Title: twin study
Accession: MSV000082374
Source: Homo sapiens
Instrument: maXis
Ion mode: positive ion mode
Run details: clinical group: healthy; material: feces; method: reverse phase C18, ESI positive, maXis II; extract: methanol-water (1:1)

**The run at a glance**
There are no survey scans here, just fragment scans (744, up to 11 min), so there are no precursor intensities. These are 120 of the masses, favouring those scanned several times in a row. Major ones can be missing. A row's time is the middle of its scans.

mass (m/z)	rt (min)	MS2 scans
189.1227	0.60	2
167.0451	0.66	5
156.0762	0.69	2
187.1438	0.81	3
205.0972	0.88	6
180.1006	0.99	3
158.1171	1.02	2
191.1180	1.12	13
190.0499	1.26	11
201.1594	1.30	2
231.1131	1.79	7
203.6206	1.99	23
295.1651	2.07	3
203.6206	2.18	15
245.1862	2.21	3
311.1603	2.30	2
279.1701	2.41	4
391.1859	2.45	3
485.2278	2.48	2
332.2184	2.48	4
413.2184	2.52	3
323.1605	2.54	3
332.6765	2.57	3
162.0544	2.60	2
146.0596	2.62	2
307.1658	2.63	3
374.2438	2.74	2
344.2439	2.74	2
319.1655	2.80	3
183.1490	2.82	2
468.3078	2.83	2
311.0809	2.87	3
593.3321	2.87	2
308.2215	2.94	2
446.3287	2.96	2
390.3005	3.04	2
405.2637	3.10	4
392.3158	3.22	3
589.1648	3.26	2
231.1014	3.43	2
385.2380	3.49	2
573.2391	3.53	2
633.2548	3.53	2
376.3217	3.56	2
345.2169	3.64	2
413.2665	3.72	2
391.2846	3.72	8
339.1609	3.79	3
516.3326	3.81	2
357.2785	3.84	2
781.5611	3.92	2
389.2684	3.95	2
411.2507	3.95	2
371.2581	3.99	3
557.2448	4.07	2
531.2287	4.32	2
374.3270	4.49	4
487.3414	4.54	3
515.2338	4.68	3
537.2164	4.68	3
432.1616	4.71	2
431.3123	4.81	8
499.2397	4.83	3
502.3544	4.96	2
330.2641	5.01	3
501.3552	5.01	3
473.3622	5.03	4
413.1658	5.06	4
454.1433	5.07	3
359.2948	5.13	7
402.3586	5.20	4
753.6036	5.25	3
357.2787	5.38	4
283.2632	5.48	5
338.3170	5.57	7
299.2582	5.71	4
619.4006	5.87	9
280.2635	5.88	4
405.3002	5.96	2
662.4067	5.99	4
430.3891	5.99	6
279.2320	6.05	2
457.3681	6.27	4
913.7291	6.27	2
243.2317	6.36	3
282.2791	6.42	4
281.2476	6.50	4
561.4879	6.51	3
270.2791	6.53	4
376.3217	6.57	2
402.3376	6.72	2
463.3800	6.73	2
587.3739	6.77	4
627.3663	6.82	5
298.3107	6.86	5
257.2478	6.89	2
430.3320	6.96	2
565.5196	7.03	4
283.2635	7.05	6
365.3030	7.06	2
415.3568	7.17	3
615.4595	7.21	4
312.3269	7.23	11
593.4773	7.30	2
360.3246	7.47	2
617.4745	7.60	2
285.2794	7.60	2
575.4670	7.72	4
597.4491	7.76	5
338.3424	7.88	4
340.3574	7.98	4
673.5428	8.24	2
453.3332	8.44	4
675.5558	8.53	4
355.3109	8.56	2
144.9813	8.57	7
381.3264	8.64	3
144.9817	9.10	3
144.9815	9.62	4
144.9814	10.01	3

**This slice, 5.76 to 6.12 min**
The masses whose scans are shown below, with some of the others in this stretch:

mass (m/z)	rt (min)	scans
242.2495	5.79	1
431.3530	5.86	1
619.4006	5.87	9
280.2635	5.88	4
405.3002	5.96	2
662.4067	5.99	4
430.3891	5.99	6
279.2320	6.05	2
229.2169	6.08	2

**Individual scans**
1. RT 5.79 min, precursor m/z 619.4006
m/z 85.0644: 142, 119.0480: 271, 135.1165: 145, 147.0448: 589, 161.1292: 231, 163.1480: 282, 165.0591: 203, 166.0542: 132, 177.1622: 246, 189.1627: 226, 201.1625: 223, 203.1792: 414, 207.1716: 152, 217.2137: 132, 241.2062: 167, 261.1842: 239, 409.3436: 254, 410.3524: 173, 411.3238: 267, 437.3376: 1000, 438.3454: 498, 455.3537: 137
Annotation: Ion formula probably C39H55O6+.
Possible structures for C39H54O6 [M+H]+ (probability): 3-O-cis-Coumaroylmaslinic acid, CC1(C)CCC2(C(=O)O)CCC3(C)C(=CCC4C5(C)CC(O)C(OC(=O)C=Cc6ccc(O)cc6)C(C)(C)C5CCC43C)C2C1: 0.21; CC1CCC2(C(=O)O)CCC3(C)C(=CCC4C5(C)CC(O)C(OC(=O)C=Cc6ccc(O)cc6)C(C)(C)C5CCC43C)C2C1C: 0.03; coumaroylhederagenin, CC1(C)CCC2(C(=O)O)CCC3(C)C(=CCC4C5(C)CCC(OC(=O)C=Cc6ccc(O)cc6)C(C)(CO)C5CCC43C)C2C1: 0.03; other: 0.73
Assigned peaks: 438.3454 C30H46O2+•; 437.3376 C30H45O2+; 411.3238 C28H43O2+; 410.3524 C29H46O+•; 409.3436 C29H45O+; 261.1842 C17H25O2+; 203.1792 C15H23+; 201.1625 C15H21+; 189.1627 C14H21+; 177.1622 C13H21+; 163.1480 C12H19+; 135.1165 C10H15+; 119.0480 C8H7O+; 85.0644 C5H9O+

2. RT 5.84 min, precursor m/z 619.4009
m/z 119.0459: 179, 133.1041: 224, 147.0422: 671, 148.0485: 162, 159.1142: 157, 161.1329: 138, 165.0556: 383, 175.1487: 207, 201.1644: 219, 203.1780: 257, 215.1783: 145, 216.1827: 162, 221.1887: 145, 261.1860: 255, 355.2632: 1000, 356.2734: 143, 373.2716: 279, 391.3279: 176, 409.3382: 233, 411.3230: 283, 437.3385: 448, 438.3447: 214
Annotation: Ion formula probably C39H55O6+. This scan alone may not settle the call.

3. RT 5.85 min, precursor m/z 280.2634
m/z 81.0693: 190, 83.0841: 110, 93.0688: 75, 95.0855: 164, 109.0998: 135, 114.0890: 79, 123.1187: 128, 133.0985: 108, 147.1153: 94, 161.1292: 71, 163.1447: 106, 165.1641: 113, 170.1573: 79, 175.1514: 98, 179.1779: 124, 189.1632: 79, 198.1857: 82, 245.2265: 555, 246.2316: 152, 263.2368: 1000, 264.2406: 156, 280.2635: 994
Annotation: Composition C18H34NO+; not identified further.
Assigned peaks: 280.2635 C18H34NO+ (precursor); 263.2368 C18H31O+ (NH3 lost); 245.2265 C18H29+ (H2O + NH3 lost); 198.1857 C12H24NO+ (C6H10 lost); 179.1779 C13H23+; 165.1641 C12H21+; 147.1153 C11H15+; 109.0998 C8H13+; 95.0855 C7H11+; 93.0688 C7H9+; 81.0693 C6H9+

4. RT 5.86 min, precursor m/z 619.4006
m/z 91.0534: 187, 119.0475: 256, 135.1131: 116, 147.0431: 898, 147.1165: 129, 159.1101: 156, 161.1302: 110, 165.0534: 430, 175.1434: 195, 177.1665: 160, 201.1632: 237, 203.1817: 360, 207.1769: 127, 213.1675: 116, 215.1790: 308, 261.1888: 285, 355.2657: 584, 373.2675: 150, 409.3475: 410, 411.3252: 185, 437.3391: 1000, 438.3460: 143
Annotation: Ion formula probably C39H55O6+.
Possible structures for C39H54O6 [M+H]+ (probability): 3-O-cis-Coumaroylmaslinic acid, CC1(C)CCC2(C(=O)O)CCC3(C)C(=CCC4C5(C)CC(O)C(OC(=O)C=Cc6ccc(O)cc6)C(C)(C)C5CCC43C)C2C1: 0.21; CC1CCC2(C(=O)O)CCC3(C)C(=CCC4C5(C)CC(O)C(OC(=O)C=Cc6ccc(O)cc6)C(C)(C)C5CCC43C)C2C1C: 0.06; 3-O-E-p-coumaroyl alphitolic acid, C=C(C)C1CCC2(C(=O)O)CCC3(C)C(CCC4C5(C)CC(O)C(OC(=O)C=Cc6ccc(O)cc6)C(C)(C)C5CCC43C)C12: 0.05; 2-O-E-p-coumaroyl alphitolic acid, C=C(C)C1CCC2(C(=O)O)CCC3(C)C(CCC4C5(C)CC(OC(=O)C=Cc6ccc(O)cc6)C(O)C(C)(C)C5CCC43C)C12: 0.05; other: 0.63
Assigned peaks: 438.3460 C30H46O2+•; 437.3391 C30H45O2+; 411.3252 C28H43O2+; 409.3475 C29H45O+; 215.1790 C16H23+; 201.1632 C15H21+; 165.0534 C9H9O3+; 147.1165 C11H15+; 147.0431 C9H7O2+; 91.0534 C7H7+

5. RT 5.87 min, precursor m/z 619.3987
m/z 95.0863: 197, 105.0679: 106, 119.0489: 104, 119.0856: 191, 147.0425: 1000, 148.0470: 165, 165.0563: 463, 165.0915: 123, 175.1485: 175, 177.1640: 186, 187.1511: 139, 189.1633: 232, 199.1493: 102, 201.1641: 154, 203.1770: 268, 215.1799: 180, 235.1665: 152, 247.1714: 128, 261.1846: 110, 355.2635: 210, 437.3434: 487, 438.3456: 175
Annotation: Tentatively 3-O-cis-Coumaroylmaslinic acid, CC1(C)CCC2(C(=O)O)CCC3(C)C(=CCC4C5(C)CC(O)C(OC(=O)C=Cc6ccc(O)cc6)C(C)(C)C5CCC43C)C2C1 or a related isomer (C39H54O6, [M+H]+).
Possible structures for C39H54O6 [M+H]+ (probability): 3-O-cis-Coumaroylmaslinic acid, CC1(C)CCC2(C(=O)O)CCC3(C)C(=CCC4C5(C)CC(O)C(OC(=O)C=Cc6ccc(O)cc6)C(C)(C)C5CCC43C)C2C1: 0.16; CC1CCC2(C(=O)O)CCC3(C)C(=CCC4C5(C)CC(O)C(OC(=O)C=Cc6ccc(O)cc6)C(C)(C)C5CCC43C)C2C1C: 0.09; other: 0.75
Assigned peaks: 355.2635 C24H35O2+; 261.1846 C17H25O2+; 215.1799 C16H23+; 201.1641 C15H21+; 189.1633 C14H21+; 177.1640 C13H21+; 175.1485 C13H19+; 147.0425 C9H7O2+; 119.0856 C9H11+; 119.0489 C8H7O+

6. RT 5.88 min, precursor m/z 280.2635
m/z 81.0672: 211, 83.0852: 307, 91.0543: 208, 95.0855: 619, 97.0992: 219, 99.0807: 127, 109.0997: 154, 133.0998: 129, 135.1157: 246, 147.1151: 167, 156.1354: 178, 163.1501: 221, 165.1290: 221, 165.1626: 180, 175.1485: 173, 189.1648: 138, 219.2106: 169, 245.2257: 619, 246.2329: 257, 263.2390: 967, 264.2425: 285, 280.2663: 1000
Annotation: Mass differences fit H2O + NH3 to 245.2257. Small ions: 165.1626 C12H21+, 135.1157 C10H15+, 99.0807 C6H11O+, 95.0855 C7H11+, 83.0852 C6H11+.

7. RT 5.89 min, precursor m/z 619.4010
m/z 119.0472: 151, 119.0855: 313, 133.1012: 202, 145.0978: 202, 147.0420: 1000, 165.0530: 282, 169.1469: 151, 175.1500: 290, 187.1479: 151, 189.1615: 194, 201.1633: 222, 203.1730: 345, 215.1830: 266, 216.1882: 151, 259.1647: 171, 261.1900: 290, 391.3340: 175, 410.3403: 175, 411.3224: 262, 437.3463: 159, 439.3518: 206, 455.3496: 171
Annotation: Ion formula probably C39H55O6+. Some main peaks are unassigned, so the spectrum may be mixed.

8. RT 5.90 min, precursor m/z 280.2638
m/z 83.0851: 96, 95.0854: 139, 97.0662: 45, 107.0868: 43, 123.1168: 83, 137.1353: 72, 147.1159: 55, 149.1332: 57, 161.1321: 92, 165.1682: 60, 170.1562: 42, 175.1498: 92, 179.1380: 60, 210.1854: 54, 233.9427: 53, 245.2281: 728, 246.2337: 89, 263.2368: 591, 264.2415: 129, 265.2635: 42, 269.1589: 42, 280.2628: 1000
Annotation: Composition C18H34NO+; not identified further. This scan alone may not settle the call.

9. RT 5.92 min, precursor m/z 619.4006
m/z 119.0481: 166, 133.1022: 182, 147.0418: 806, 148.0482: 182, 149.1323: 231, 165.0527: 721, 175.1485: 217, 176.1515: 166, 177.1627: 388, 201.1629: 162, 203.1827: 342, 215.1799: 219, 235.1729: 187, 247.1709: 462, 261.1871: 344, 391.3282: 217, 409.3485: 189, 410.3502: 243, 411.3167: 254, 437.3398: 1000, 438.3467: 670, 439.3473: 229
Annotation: Ion formula probably C39H55O6+. This scan alone may not settle the call.

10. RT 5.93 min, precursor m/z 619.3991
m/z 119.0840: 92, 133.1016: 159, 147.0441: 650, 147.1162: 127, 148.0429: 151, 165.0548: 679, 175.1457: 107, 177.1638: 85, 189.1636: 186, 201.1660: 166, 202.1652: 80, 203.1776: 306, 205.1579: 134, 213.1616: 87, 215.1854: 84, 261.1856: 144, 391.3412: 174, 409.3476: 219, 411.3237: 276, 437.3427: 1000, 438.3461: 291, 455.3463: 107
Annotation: Ion formula probably C39H55O6+.
Possible structures for C39H54O6 [M+H]+ (probability): 3-O-cis-Coumaroylmaslinic acid, CC1(C)CCC2(C(=O)O)CCC3(C)C(=CCC4C5(C)CC(O)C(OC(=O)C=Cc6ccc(O)cc6)C(C)(C)C5CCC43C)C2C1: 0.22; 3-O-E-p-coumaroyl alphitolic acid, C=C(C)C1CCC2(C(=O)O)CCC3(C)C(CCC4C5(C)CC(O)C(OC(=O)C=Cc6ccc(O)cc6)C(C)(C)C5CCC43C)C12: 0.09; C=C(C)C1CCC2(COC(=O)C=Cc3ccc(O)cc3)CCC3(C(=O)O)C(CCC4C5(C)CCC(O)C(C)(C)C5CCC43C)C12: 0.05; other: 0.64
Assigned peaks: 437.3427 C30H45O2+; 411.3237 C28H43O2+; 409.3476 C29H45O+; 261.1856 C17H25O2+; 213.1616 C16H21+; 205.1579 C14H21O+; 203.1776 C15H23+; 189.1636 C14H21+; 177.1638 C13H21+; 165.0548 C9H9O3+; 147.1162 C11H15+; 147.0441 C9H7O2+; 133.1016 C10H13+

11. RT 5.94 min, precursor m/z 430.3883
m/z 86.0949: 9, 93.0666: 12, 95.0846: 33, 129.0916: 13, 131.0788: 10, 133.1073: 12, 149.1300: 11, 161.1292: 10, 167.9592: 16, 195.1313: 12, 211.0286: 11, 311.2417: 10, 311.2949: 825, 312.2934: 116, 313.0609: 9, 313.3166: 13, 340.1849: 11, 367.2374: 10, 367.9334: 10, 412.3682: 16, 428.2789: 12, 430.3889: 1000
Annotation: Composition C25H52NO4+; not identified further. This scan alone may not settle the call.
Possible structures for C25H52NO4 [M]+ (probability): bis(2-hydroxyethyl)-methyl-(2-octadecanoyloxyethyl)azanium, CCCCCCCCCCCCCCCCCC(=O)OCC[N+](C)(CCO)CCO: 0.35; other: 0.65
Assigned peaks: 430.3889 C25H52NO4+ (precursor); 311.2949 C20H39O2+

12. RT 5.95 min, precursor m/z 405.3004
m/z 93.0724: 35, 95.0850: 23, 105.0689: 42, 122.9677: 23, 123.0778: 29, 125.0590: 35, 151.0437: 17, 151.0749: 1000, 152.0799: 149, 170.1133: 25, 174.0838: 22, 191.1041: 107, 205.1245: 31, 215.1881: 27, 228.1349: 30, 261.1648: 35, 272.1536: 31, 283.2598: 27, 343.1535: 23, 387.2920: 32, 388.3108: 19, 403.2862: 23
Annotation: Composition C25H41O4+; not identified further. This scan alone may not settle the call.
Possible structures for C25H40O4 [M+H]+ (probability): 11'-Carboxy-gamma-chromanol, Cc1c(O)cc2c(c1C)OC(C)(CCCC(C)CCCC(C)CCC(=O)O)CC2: 0.13; methyl 2,4-dimethoxy-6-pentadec-8-enylbenzoate, CCCCCCC=CCCCCCCCc1cc(OC)cc(OC)c1C(=O)OC: 0.05; other: 0.82
Assigned peaks: 151.0749 C9H11O2+; 105.0689 C8H9+

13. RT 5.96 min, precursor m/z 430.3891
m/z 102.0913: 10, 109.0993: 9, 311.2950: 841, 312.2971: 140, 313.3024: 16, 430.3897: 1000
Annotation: Tentatively bis(2-hydroxyethyl)-methyl-(2-octadecanoyloxyethyl)azanium, CCCCCCCCCCCCCCCCCC(=O)OCC[N+](C)(CCO)CCO or a related isomer (C25H52NO4, [M]+).
Assigned peaks: 430.3897 C25H52NO4+ (precursor); 311.2950 C20H39O2+

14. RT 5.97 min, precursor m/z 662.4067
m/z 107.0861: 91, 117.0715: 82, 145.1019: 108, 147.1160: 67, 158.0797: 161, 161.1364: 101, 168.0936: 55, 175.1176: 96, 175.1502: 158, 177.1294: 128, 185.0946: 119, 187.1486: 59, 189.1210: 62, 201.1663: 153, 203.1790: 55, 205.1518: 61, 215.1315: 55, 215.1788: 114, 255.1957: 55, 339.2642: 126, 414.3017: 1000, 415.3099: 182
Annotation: Ion formula probably C37H60NO7S+.
Assigned peaks: 414.3017 C23H44NO3S+; 255.1957 C15H27O3+; 215.1788 C16H23+; 203.1790 C15H23+; 201.1663 C12H25S+; 187.1486 C14H19+; 185.0946 C13H13O+; 177.1294 C9H21OS+; 175.1502 C10H23S+; 158.0797 C7H12NO3+; 147.1160 C11H15+; 107.0861 C8H11+

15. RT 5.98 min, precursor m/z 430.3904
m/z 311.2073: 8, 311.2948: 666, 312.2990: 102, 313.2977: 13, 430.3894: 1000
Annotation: Tentatively bis(2-hydroxyethyl)-methyl-(2-octadecanoyloxyethyl)azanium, CCCCCCCCCCCCCCCCCC(=O)OCC[N+](C)(CCO)CCO or a related isomer (C25H52NO4, [M]+).
Assigned peaks: 430.3894 C25H52NO4+ (precursor); 311.2948 C20H39O2+

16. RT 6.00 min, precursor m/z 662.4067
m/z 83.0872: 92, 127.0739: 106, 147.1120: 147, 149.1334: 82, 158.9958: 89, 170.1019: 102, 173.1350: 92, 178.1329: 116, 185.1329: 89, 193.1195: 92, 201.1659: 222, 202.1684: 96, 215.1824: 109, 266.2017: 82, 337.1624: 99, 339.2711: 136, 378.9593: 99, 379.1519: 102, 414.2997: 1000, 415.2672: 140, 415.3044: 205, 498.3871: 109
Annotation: Ion formula probably C37H60NO7S+.
Assigned peaks: 339.2711 C21H39OS+; 215.1824 C13H27S+; 201.1659 C12H25S+; 185.1329 C14H17+; 173.1350 C10H21S+; 158.9958 C2H7O6S+; 127.0739 C7H11O2+

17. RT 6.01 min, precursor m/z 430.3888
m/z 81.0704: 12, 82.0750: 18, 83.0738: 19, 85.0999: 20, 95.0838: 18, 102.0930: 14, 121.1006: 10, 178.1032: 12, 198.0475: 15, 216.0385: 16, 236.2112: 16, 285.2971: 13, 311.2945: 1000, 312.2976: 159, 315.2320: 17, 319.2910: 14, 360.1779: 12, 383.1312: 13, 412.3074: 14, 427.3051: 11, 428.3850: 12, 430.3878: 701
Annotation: Tentatively bis(2-hydroxyethyl)-methyl-(2-octadecanoyloxyethyl)azanium, CCCCCCCCCCCCCCCCCC(=O)OCC[N+](C)(CCO)CCO or a related isomer (C25H52NO4, [M]+).
Assigned peaks: 311.2945 C20H39O2+

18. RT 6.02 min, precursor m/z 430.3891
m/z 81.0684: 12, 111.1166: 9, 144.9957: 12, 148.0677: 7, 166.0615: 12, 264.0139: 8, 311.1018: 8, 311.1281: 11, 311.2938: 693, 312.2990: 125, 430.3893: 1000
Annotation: Tentatively bis(2-hydroxyethyl)-methyl-(2-octadecanoyloxyethyl)azanium, CCCCCCCCCCCCCCCCCC(=O)OCC[N+](C)(CCO)CCO or a related isomer (C25H52NO4, [M]+).
Assigned peaks: 430.3893 C25H52NO4+ (precursor); 311.2938 C20H39O2+

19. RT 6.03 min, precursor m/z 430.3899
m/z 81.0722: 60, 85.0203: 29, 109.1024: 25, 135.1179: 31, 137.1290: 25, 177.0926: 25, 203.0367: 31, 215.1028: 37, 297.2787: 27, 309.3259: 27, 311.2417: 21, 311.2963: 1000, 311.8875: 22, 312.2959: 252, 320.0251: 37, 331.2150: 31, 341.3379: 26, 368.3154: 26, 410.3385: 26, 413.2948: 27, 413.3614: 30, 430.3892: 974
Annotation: Composition C25H52NO4+; not identified further. This scan alone may not settle the call.

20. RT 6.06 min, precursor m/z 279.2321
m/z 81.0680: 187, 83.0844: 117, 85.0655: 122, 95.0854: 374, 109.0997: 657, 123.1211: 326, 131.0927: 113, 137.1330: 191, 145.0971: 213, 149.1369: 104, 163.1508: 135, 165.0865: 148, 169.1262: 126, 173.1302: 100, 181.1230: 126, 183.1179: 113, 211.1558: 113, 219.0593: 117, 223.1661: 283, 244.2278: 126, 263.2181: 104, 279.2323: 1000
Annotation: Ion formula probably C18H31O2+. This scan alone may not settle the call. Some main peaks are unassigned, so the spectrum may be mixed.

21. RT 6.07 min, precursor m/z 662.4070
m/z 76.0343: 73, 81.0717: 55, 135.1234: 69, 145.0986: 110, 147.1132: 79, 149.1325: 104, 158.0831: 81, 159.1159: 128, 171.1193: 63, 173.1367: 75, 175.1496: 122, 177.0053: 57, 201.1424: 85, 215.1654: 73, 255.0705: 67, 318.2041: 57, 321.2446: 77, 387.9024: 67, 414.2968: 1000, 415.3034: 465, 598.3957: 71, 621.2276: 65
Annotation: Ion formula probably C37H60NO7S+.
Assigned peaks: 414.2968 C26H40NO3+; 321.2446 C17H37O3S+; 318.2041 C19H28NO3+; 171.1193 C10H19S+; 159.1159 C12H15+; 149.1325 C11H17+

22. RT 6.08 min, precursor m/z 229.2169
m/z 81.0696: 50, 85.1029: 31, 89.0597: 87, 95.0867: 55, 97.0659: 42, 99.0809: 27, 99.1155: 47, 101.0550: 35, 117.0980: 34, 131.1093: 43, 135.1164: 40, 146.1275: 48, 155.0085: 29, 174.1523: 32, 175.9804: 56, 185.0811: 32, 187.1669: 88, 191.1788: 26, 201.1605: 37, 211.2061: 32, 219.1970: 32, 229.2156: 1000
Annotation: Likely formula C14H28O2 ([M+H]+, ion C14H29O2+).

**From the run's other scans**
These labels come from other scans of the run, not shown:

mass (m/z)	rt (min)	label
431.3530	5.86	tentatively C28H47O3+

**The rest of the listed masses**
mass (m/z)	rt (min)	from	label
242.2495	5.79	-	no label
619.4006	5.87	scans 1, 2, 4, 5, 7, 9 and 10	tentatively 3-O-cis-Coumaroylmaslinic acid or an isomer, C39H54O6 [M+H]+
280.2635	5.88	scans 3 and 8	C18H34NO+
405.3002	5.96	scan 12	probably C25H41O4+
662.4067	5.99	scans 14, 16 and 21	tentatively C37H60NO7S+
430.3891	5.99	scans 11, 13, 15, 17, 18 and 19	tentatively bis(2-hydroxyethyl)-methyl-(2-octadecanoyloxyethyl)azanium or an isomer, C25H52NO4 [M]+, usually a lab contaminant
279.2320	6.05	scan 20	tentatively C18H31O2+ (the spectrum may be mixed)
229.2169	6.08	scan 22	probably C14H28O2 [M+H]+